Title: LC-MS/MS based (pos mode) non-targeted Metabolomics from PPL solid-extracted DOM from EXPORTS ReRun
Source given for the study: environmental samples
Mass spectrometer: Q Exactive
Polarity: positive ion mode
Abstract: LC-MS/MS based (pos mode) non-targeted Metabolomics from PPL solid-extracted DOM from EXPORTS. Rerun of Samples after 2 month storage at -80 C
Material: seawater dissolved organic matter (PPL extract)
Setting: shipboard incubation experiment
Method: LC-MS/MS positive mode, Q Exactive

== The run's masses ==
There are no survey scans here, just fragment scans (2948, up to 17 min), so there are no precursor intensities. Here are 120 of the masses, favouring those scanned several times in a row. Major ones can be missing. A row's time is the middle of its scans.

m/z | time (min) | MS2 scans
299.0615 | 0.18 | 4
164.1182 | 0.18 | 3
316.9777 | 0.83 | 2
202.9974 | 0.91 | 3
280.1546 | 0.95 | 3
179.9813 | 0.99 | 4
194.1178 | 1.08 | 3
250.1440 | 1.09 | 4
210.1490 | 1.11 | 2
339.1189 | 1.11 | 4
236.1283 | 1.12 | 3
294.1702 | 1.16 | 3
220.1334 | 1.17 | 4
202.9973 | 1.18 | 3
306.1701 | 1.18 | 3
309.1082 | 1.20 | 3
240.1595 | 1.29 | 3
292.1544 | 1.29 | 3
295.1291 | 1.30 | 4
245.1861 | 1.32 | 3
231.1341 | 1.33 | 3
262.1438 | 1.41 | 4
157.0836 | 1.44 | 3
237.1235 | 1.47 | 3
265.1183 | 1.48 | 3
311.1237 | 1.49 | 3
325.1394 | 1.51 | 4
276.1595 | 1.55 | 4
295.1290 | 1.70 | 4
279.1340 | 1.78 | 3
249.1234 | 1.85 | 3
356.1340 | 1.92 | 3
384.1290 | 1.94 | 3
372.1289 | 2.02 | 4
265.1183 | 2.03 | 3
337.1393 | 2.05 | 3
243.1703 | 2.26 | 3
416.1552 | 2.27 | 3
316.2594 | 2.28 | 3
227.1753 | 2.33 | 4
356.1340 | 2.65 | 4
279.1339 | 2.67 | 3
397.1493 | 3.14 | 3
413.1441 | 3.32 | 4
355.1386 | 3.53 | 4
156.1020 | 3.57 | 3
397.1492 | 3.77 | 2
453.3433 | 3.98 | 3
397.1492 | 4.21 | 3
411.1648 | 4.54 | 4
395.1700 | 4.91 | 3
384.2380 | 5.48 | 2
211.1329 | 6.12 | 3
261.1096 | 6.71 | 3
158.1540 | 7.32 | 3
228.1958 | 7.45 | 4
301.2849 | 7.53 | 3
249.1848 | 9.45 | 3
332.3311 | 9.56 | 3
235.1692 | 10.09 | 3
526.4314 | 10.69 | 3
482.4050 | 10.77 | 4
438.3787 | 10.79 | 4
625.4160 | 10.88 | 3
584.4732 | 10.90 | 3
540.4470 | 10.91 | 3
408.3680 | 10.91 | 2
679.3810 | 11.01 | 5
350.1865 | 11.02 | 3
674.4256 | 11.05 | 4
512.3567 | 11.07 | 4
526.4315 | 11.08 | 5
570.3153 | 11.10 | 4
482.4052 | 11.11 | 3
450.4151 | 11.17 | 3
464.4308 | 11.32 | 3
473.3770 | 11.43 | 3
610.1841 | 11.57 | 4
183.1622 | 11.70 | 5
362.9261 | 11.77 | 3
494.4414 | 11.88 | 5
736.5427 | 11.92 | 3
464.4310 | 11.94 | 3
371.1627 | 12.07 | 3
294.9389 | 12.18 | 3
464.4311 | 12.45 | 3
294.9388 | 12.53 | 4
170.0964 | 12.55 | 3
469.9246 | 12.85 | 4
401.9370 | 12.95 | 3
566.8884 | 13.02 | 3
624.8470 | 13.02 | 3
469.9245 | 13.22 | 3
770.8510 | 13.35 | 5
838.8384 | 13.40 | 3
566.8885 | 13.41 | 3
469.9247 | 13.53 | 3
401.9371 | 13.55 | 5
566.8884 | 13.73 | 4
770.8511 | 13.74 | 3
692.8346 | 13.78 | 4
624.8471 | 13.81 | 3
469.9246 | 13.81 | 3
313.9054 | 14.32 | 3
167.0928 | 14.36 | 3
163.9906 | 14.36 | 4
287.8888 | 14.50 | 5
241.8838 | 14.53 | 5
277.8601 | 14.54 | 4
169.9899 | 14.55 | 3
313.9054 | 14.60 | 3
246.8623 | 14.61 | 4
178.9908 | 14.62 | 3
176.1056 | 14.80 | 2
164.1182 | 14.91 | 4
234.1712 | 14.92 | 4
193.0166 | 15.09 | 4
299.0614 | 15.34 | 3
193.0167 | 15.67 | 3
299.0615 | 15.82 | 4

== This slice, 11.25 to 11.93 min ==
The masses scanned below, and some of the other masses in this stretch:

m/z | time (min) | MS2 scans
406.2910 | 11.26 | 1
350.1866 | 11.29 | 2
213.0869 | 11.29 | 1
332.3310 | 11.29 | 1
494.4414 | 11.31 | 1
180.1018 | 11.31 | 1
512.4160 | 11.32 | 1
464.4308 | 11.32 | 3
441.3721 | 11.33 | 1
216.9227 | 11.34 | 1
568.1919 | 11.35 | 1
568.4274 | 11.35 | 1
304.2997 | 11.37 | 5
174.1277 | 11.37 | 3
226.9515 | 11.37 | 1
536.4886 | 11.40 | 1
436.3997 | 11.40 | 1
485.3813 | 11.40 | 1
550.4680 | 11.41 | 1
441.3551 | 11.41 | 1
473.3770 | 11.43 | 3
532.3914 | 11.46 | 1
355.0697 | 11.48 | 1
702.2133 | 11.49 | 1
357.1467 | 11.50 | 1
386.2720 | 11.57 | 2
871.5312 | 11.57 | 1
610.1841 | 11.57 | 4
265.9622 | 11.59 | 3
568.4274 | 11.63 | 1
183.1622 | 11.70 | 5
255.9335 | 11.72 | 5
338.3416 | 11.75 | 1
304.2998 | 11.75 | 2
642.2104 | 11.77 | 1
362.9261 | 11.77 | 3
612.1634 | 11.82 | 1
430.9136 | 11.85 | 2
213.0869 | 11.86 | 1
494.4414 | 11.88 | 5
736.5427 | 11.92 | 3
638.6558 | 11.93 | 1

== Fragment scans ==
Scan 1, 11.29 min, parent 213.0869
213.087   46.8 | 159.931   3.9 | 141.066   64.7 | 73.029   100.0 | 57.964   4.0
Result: Likely formula C9H12N2O4 ([M+H]+, ion C9H13N2O4+).
Assigned peaks:
213.087 = C9H13N2O4+ precursor
141.066 = C6H9N2O2+ loss of C3H4O2
73.029 = C3H5O2+

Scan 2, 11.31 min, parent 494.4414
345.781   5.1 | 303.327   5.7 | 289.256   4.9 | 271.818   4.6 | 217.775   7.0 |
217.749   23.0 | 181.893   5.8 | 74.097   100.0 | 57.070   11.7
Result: By mass alone: 74.097 C4H12N+, 57.070 C4H9+.

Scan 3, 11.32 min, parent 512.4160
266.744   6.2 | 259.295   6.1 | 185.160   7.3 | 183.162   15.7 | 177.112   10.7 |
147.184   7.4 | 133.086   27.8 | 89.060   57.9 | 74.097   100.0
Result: Best ion formula, uncertain: C26H58NO8+. Likely class: Organooxygen compounds.
Assigned peaks:
177.112 = C8H17O4+
133.086 = C6H13O3+
89.060 = C4H9O2+

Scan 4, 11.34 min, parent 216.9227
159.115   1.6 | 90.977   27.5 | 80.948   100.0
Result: Reads as salt cluster ion (C2O2ClF3Na3+). This scan alone may not settle the call.

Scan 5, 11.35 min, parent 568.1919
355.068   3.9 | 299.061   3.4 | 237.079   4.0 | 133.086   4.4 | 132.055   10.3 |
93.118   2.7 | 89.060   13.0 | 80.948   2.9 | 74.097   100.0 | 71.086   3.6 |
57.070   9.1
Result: Candidate ion formulas, none certain: C24H36NNaO11P+ 0.28. By mass alone: 89.060 C4H9O2+, 74.097 C4H12N+, 57.070 C4H9+.

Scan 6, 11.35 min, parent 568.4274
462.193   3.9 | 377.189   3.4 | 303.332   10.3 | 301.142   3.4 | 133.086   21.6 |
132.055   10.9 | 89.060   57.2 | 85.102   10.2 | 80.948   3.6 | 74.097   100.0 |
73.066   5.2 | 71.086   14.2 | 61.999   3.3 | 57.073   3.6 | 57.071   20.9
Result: By mass alone: 133.086 C6H13O3+, 89.060 C4H9O2+, 85.102 C6H13+, 74.097 C4H12N+, 71.086 C5H11+. Often a marker: 133.086 (polyethylene glycol unit), 89.060 (polyethylene glycol unit); isomers are possible.

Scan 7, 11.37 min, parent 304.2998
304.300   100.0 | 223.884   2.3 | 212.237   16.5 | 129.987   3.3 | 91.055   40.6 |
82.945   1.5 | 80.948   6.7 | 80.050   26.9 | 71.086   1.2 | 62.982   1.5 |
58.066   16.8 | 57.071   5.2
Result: Likely Benzododecinium, CCCCCCCCCCCC[N+](C)(C)Cc1ccccc1 or a close isomer (C21H38N, [M]+).
Assigned peaks:
304.300 = C21H38N+ precursor
212.237 = C14H30N+ loss of C7H8
91.055 = C7H7+
80.050 = C5H6N+
58.066 = C3H8N+
57.071 = C4H9+

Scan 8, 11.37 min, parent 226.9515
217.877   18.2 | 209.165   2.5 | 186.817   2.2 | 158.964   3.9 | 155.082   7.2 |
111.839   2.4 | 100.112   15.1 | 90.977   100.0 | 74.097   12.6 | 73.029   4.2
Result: Likely salt cluster ion.

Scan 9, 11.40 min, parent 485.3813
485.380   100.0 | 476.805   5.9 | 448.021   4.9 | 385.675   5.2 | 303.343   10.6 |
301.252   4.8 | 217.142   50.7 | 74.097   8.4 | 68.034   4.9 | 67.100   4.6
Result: Ion formula C26H54NaO6+; adduct and structure open. Another ion of the same compound would help confirm this.

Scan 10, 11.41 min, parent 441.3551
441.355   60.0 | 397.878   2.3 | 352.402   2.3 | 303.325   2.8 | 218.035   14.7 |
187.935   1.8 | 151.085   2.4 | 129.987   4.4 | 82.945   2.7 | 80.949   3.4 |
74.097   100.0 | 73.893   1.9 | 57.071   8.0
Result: Ion formula C24H50NaO5+; adduct and structure open. Another ion of the same compound would help confirm this. Much of the strong signal is not assigned to this ion.

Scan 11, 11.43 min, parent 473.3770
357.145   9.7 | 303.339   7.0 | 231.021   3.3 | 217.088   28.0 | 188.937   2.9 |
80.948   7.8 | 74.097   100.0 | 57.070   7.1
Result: Candidate ion formulas, none certain: C26H53N2O3S+ 0.23. By mass alone: 74.097 C4H12N+, 57.070 C4H9+.

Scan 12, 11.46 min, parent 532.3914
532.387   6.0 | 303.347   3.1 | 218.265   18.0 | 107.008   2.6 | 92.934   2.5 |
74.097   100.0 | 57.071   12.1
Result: Candidate ion formulas, none certain: C32H55NO3P+ 0.11. By mass alone: 74.097 C4H12N+.

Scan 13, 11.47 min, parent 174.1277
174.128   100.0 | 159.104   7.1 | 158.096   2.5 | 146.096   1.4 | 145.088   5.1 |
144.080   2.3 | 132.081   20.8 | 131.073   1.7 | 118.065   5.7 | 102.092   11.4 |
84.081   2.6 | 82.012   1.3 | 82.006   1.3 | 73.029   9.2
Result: Best ion formula, uncertain: C12H16N+. The call may need more than this one scan.
Ranked candidates for C12H15N [M+H]+:
2,2,4-Trimethyl-1,2-dihydroquinoline, CC1=CC(C)(C)Nc2ccccc21 (48%)
not listed (52%)
Assigned peaks:
174.128 = C12H16N+ precursor
159.104 = C11H13N+•
158.096 = C11H12N+ loss of CH4
146.096 = C10H12N+ loss of C2H4
145.088 = C10H11N+•
132.081 = C9H10N+ loss of C3H6
118.065 = C8H8N+ loss of C4H8
84.081 = C5H10N+ loss of C7H6

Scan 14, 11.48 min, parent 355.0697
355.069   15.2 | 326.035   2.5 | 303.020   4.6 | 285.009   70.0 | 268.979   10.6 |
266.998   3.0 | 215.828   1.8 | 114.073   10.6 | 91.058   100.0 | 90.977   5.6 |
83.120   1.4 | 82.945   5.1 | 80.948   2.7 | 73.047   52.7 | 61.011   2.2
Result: Likely siloxane background ion.

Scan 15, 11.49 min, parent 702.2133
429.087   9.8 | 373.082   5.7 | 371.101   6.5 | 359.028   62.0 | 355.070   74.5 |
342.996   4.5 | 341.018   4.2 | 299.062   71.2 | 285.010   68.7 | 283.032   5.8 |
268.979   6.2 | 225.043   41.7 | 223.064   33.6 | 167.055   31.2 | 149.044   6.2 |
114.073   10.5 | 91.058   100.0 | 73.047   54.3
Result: Likely siloxane background ion.

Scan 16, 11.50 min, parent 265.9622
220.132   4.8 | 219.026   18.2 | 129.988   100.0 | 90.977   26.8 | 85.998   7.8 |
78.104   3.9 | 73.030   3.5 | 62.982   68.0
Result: Likely inorganic or metal-containing ion.

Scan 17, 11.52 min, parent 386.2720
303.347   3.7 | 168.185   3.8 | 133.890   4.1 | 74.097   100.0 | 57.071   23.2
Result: Candidate ion formulas, none certain: C21H40NO3S+ 0.28. By mass alone: 74.097 C4H12N+.

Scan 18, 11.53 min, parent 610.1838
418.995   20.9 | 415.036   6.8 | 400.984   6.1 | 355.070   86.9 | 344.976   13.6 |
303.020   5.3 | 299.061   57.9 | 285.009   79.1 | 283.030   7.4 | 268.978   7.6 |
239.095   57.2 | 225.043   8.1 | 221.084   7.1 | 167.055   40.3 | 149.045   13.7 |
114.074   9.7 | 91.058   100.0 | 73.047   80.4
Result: Likely siloxane background ion.

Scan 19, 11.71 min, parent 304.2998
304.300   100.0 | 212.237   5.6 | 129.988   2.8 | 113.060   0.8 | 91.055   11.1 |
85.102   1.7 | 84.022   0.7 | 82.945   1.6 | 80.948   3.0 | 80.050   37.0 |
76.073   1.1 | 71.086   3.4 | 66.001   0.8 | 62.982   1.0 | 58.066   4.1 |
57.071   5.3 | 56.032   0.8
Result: Likely Benzododecinium, CCCCCCCCCCCC[N+](C)(C)Cc1ccccc1 or a close isomer (C21H38N, [M]+).
Assigned peaks:
304.300 = C21H38N+ precursor
212.237 = C14H30N+ loss of C7H8
91.055 = C7H7+
85.102 = C6H13+
80.050 = C5H6N+
71.086 = C5H11+
58.066 = C3H8N+
57.071 = C4H9+

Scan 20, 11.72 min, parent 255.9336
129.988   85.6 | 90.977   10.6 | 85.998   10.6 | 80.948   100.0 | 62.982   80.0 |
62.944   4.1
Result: Likely inorganic or metal-containing ion.

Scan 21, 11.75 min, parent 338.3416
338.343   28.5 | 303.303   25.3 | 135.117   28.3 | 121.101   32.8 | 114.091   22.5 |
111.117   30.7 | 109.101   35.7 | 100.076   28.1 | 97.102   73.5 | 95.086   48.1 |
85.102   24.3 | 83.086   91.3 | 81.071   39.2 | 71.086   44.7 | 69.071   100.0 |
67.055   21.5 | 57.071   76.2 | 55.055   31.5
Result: Likely formula C22H43NO ([M+H]+, ion C22H44NO+). Likely class: Fatty Acyls.
Assigned peaks:
338.343 = C22H44NO+ precursor
135.117 = C10H15+
121.101 = C9H13+
114.091 = C6H12NO+
111.117 = C8H15+
109.101 = C8H13+
100.076 = C5H10NO+
97.102 = C7H13+
95.086 = C7H11+
85.102 = C6H13+
83.086 = C6H11+
81.071 = C6H9+
71.086 = C5H11+
69.071 = C5H9+
67.055 = C5H7+
57.071 = C4H9+
55.055 = C4H7+

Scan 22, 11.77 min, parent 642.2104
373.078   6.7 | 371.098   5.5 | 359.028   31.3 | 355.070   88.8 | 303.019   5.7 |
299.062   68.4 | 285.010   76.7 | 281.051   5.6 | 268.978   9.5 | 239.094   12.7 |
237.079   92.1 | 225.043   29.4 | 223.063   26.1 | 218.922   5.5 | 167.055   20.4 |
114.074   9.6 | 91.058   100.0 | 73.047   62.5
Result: Likely siloxane background ion.

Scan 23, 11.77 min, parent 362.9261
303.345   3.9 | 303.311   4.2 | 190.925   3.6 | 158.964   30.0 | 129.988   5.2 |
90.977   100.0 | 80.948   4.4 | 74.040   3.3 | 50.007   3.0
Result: Likely salt cluster ion.

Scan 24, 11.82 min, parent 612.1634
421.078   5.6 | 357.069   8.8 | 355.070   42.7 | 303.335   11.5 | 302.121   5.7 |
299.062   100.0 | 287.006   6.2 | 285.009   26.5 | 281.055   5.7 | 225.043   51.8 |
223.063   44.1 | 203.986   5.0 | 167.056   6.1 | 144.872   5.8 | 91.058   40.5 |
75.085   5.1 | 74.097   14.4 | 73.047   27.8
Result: Likely siloxane background ion.

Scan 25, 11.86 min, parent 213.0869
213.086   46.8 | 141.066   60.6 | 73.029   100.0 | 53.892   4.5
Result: Likely formula C9H12N2O4 ([M+H]+, ion C9H13N2O4+).
Assigned peaks:
213.086 = C9H13N2O4+ precursor
141.066 = C6H9N2O2+ loss of C3H4O2
73.029 = C3H5O2+

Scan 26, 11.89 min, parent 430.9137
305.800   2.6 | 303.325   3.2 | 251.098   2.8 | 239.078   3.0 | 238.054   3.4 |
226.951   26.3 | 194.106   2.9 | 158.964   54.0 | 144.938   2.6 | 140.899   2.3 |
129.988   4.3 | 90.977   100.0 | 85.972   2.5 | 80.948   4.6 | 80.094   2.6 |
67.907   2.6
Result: Likely salt cluster ion.

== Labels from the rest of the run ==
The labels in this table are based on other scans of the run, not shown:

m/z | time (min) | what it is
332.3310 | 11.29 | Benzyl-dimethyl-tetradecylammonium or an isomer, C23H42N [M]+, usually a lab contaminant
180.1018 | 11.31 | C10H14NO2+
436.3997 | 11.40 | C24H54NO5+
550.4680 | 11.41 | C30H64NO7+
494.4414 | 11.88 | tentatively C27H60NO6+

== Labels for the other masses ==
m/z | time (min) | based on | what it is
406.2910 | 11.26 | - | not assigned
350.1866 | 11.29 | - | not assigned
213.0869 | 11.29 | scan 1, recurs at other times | probably C9H12N2O4 [M+H]+ (perhaps background, or a peak's tail)
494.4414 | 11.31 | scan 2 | not assigned
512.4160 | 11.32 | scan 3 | tentatively C26H58NO8+
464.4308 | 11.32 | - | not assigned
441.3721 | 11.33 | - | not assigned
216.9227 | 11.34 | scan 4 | probably a salt cluster ion
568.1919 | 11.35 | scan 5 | not assigned
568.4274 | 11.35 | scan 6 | not assigned
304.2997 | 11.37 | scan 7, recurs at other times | likely Benzododecinium or an isomer, C21H38N [M]+, usually a lab contaminant (perhaps background, or a peak's tail)
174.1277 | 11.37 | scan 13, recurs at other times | tentatively C12H16N+ (perhaps background, or a peak's tail)
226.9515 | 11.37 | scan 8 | probably a salt cluster ion
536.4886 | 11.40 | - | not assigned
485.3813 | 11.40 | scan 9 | probably C26H54NaO6+
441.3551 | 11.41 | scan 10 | probably C24H50NaO5+ (the spectrum may be mixed)
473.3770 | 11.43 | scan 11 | not assigned
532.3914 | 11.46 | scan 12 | not assigned
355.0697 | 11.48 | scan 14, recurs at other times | probably a siloxane background ion (perhaps background, or a peak's tail)
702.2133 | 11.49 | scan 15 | probably a siloxane background ion
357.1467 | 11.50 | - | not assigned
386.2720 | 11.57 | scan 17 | not assigned
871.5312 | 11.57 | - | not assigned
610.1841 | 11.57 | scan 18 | probably a siloxane background ion
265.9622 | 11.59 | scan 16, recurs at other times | probably an inorganic or metal-containing ion (perhaps background, or a peak's tail)
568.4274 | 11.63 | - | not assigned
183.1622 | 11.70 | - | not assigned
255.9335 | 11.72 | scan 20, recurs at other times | probably an inorganic or metal-containing ion (perhaps background, or a peak's tail)
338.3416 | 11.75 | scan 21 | probably C22H43NO [M+H]+
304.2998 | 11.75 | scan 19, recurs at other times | likely Benzododecinium or an isomer, C21H38N [M]+, usually a lab contaminant (perhaps background, or a peak's tail)
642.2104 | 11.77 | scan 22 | probably a siloxane background ion
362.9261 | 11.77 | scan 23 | probably a salt cluster ion
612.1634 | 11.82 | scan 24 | probably a siloxane background ion
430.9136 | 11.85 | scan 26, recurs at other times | probably a salt cluster ion (perhaps background, or a peak's tail)
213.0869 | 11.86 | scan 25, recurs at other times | probably C9H12N2O4 [M+H]+ (perhaps background, or a peak's tail)
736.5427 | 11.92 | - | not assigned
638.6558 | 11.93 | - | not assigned